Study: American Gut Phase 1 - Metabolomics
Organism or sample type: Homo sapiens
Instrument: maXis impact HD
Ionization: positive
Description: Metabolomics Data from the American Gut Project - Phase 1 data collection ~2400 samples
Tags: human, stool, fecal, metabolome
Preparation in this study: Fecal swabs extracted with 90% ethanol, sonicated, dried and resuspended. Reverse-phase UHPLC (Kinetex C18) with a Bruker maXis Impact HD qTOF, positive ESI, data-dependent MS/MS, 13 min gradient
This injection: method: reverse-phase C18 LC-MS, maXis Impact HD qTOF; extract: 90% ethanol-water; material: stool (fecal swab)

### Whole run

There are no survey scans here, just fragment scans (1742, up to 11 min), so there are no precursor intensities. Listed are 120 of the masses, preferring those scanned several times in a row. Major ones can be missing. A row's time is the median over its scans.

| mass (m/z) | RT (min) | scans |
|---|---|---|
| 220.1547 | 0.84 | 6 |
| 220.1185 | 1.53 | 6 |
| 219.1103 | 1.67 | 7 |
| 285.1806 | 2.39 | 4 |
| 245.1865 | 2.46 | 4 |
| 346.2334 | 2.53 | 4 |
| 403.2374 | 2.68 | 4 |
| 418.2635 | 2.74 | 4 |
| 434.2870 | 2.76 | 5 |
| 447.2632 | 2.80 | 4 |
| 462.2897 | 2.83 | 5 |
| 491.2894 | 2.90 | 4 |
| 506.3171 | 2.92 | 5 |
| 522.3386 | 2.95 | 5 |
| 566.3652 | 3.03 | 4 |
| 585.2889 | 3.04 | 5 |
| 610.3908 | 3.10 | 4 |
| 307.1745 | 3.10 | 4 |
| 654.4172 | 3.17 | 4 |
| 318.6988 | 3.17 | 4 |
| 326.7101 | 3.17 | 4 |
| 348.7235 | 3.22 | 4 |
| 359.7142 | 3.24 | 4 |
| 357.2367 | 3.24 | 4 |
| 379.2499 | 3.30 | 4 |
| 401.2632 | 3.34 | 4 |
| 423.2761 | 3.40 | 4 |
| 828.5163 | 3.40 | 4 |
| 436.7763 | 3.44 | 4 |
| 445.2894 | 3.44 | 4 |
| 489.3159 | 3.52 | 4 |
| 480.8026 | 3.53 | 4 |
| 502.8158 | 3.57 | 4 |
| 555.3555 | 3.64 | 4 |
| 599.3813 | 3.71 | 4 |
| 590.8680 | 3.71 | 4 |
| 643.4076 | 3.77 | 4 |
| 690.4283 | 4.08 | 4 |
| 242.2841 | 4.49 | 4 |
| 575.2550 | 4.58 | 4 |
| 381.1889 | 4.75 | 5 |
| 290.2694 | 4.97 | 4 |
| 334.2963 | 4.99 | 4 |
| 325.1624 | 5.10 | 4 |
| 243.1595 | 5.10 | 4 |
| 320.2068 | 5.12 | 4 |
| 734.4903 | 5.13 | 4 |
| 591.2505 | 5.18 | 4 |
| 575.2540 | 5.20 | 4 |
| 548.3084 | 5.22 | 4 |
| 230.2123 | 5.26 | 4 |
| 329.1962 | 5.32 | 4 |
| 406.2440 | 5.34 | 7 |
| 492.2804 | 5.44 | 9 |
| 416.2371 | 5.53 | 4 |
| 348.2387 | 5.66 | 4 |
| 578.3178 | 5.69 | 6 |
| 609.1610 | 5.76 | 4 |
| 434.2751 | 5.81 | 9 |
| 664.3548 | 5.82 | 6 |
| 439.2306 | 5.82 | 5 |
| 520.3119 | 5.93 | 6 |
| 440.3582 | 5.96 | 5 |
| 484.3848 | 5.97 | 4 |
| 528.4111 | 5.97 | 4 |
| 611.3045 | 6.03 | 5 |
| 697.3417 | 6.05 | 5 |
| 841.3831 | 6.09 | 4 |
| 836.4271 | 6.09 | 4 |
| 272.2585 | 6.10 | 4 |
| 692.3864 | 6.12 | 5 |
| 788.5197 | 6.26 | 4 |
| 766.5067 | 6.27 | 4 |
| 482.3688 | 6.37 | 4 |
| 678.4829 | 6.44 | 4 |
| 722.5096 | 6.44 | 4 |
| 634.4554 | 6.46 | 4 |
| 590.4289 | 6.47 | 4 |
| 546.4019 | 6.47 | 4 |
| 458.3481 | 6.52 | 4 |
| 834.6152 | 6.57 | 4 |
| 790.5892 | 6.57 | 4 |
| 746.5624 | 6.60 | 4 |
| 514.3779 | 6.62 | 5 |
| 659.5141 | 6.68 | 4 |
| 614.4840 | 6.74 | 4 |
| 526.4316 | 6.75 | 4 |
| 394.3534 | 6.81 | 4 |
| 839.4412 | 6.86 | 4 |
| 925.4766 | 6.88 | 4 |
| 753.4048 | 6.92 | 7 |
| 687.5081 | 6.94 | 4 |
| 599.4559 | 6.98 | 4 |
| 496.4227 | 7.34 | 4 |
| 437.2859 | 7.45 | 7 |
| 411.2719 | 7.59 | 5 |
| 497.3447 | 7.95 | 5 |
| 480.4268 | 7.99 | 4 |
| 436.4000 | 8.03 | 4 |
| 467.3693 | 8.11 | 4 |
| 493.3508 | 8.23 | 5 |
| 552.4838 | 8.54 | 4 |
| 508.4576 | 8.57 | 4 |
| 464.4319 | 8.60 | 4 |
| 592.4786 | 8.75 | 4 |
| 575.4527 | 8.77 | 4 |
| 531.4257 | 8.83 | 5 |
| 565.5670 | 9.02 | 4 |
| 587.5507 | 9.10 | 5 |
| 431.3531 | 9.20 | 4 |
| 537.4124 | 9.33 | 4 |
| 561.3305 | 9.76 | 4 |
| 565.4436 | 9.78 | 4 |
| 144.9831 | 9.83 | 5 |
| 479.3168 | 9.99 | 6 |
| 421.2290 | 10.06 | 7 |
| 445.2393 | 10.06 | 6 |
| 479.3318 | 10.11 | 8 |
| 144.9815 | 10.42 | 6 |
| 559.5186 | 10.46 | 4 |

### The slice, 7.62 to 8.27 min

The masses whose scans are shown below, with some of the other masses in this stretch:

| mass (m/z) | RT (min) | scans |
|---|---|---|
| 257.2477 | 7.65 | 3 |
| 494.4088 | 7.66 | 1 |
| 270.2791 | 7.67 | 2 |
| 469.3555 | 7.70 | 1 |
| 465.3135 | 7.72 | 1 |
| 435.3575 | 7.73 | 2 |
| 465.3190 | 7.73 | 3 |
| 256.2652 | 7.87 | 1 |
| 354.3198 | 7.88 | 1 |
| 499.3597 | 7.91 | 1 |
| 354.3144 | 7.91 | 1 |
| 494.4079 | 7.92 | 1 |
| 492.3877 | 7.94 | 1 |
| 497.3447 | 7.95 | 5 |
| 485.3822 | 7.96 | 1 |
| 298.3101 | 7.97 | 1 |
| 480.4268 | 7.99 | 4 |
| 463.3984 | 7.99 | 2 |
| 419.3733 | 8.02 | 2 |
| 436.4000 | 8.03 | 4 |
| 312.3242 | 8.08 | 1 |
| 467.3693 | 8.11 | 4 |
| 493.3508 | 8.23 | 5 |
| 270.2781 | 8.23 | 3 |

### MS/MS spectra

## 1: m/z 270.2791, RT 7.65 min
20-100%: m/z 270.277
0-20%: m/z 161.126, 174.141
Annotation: Best ion formula, uncertain: C17H36NO+. This scan alone may not settle the call.

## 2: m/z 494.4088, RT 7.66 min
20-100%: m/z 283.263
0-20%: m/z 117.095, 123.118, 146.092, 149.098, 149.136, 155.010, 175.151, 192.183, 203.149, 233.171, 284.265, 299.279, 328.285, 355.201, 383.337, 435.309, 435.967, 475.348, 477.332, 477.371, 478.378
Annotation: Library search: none. No formula scored well. Low-mass fragments fit 146.092 C5H12N3O2+.

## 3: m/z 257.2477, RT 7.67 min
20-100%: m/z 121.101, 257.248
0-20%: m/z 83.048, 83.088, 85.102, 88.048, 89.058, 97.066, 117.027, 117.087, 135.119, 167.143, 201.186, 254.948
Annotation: Ion C16H33O2+, likely [M+H]+ of C16H32O2; structure open.

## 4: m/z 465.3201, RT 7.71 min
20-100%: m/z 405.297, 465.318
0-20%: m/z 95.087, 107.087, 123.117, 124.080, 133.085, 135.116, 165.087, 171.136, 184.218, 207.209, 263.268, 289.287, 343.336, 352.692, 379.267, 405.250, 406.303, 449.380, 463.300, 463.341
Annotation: Best ion formula, uncertain: C27H45O6+. This scan alone may not settle the call.

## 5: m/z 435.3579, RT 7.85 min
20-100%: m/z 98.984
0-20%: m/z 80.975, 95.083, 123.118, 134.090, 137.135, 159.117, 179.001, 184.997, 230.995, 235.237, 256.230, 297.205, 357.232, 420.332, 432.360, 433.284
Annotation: Best ion formula, uncertain: C24H52O4P+. Estimated probability 0.63. Likely class: Organic phosphoric acids and derivatives.
Peak formulas, by exact mass: 98.984 H4O4P+; 123.118 C9H15+; 159.117 C12H15+

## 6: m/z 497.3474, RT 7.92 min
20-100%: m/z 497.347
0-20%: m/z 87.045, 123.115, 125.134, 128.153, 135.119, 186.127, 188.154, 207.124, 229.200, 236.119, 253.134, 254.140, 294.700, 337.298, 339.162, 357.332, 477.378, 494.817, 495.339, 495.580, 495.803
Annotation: Best ion formula, uncertain: C28H49O7+. This scan alone may not settle the call.

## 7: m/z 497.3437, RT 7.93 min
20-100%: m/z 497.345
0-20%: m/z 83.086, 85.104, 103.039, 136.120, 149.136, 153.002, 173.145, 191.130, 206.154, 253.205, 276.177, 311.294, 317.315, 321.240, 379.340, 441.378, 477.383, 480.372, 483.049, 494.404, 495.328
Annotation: Best ion formula, uncertain: C28H49O7+. This scan alone may not settle the call.

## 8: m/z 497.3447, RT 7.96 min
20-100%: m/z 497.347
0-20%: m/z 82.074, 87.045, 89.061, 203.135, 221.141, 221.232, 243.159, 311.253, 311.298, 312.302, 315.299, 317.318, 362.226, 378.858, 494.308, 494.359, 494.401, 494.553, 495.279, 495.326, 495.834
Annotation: Best ion formula, uncertain: C28H49O7+. This scan alone may not settle the call.

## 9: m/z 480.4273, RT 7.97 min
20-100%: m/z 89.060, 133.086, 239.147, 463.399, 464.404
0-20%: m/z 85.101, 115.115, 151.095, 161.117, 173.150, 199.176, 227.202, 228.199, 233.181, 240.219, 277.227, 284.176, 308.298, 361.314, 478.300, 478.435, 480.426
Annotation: Best ion formula, uncertain: C26H58NO6+. Estimated probability 0.58.
Peak formulas, by exact mass: 85.101 C6H13+; 161.117 C8H17O3+; 227.202 C14H27O2+; 463.399 C26H55O6+ (NH3 lost); 480.426 C26H58NO6+ precursor
Structure candidates for C26H54O6 [M+NH4]+, most likely first: 2-[2-[2-[2-(2-hexadecoxyethoxy)ethoxy]ethoxy]ethoxy]ethanol, CCCCCCCCCCCCCCCCOCCOCCOCCOCCOCCO (0.20); something else (0.80)

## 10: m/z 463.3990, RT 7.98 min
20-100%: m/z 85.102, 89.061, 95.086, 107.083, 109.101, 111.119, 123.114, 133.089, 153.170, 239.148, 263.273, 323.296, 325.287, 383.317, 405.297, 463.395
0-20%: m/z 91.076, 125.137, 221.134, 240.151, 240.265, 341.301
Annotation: Best ion formula, uncertain: C26H55O6+. This scan alone may not settle the call. Some main peaks are unassigned, so the spectrum may be mixed.

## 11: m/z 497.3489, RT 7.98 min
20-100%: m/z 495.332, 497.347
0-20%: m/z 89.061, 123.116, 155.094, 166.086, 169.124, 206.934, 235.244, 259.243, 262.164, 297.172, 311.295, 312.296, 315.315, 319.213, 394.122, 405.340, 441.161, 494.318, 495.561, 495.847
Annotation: Best ion formula, uncertain: C28H49O7+. This scan alone may not settle the call.

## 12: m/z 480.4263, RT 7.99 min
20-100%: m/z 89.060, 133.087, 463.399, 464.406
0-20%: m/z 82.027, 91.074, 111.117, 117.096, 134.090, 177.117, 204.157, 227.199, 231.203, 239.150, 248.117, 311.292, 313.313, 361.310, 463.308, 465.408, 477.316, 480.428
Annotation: Best ion formula, uncertain: C26H58NO6+. This scan alone may not settle the call. Estimated probability 0.74.
Peak formulas, by exact mass: 227.199 C14H27O2+; 239.150 C10H23O6+; 463.399 C26H55O6+ (NH3 lost); 480.428 C26H58NO6+ precursor

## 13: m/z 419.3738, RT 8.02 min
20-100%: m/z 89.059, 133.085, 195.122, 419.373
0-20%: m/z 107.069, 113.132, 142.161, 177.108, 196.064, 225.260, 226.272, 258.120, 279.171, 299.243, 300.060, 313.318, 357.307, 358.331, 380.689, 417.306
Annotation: Ion C24H51O5+, likely [M+H]+ of C24H50O5; structure open. Estimated probability 0.79.
Peak formulas, by exact mass: 113.132 C8H17+; 195.122 C8H19O5+; 419.373 C24H51O5+ precursor
Structure candidates for C24H50O5 [M+H]+, most likely first: 2-[2-[2-(2-hexadecoxyethoxy)ethoxy]ethoxy]ethanol, CCCCCCCCCCCCCCCCOCCOCCOCCOCCO (0.46); something else (0.54)

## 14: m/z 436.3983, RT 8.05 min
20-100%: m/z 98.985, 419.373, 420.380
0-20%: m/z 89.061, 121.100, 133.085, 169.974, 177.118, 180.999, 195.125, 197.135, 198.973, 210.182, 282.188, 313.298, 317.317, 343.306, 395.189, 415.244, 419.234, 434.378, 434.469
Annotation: Comes out with scan 13, and together they fit one molecule, C24H50O5, as [M+H]+ there and [M+NH4]+ here. That would make the ion C24H54NO5+.

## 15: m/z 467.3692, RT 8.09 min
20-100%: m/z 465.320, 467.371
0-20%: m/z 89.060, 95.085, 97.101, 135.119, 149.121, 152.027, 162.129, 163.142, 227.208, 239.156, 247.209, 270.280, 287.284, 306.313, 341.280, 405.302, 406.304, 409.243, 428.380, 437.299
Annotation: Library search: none. No formula scored well. Low-mass fragments fit 97.101 C7H13+, 95.085 C7H11+, 89.060 C4H9O2+.

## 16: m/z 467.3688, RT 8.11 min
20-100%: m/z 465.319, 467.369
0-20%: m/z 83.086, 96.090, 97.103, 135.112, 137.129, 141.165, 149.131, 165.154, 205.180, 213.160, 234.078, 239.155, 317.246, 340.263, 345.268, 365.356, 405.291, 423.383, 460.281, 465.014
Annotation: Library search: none. No formula scored well. Low-mass fragments fit 149.131 C11H17+, 135.112 C5H15N2O2+, 83.086 C6H11+.

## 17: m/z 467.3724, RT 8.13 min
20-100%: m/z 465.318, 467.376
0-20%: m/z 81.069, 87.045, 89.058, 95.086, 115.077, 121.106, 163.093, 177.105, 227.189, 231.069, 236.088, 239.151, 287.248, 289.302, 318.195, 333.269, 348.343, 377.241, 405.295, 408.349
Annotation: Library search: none. No formula scored well. Low-mass fragments fit 95.086 C7H11+, 87.045 C4H7O2+.

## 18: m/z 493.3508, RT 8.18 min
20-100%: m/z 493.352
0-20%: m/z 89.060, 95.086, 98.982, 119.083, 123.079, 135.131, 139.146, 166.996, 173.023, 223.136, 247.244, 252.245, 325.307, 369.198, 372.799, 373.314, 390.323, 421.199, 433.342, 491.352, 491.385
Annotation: Best ion formula, uncertain: C29H49O6+. This scan alone may not settle the call.

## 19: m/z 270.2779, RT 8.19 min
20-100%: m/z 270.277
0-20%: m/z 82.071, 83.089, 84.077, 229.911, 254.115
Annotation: Composition C17H36NO+; not identified further. This scan alone may not settle the call.

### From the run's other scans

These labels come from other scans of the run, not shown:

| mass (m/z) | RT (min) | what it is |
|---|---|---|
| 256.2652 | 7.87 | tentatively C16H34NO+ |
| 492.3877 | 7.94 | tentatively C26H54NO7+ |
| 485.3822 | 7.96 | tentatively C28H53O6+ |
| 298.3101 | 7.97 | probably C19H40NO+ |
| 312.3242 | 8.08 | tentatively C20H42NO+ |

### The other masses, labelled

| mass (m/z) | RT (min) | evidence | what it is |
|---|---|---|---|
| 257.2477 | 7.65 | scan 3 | probably C16H32O2 [M+H]+ |
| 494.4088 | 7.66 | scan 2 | unknown |
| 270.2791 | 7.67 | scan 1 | tentatively C17H36NO+ |
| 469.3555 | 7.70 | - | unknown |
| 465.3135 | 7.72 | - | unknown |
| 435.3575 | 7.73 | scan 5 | tentatively C24H52O4P+ |
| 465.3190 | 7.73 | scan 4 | tentatively C27H45O6+ |
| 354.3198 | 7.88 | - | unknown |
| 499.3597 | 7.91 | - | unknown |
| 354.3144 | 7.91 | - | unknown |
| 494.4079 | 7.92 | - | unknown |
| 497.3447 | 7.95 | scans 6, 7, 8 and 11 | tentatively C28H49O7+ |
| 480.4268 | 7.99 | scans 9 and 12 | tentatively C26H58NO6+ |
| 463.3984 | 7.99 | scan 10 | tentatively C26H55O6+ (the spectrum may be mixed) |
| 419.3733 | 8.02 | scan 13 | probably C24H50O5 [M+H]+ |
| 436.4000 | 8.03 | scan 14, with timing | probably [M+NH4]+ of the molecule that gives 419.3733 (C24H50O5) |
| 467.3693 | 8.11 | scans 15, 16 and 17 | unknown |
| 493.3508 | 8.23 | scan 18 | tentatively C29H49O6+ |
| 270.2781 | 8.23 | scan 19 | probably C17H36NO+ |

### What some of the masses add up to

- At 8.02 min, 2 masses probably come from one molecule, C24H50O5: 419.3733 [M+H]+ and 436.4000 [M+NH4]+.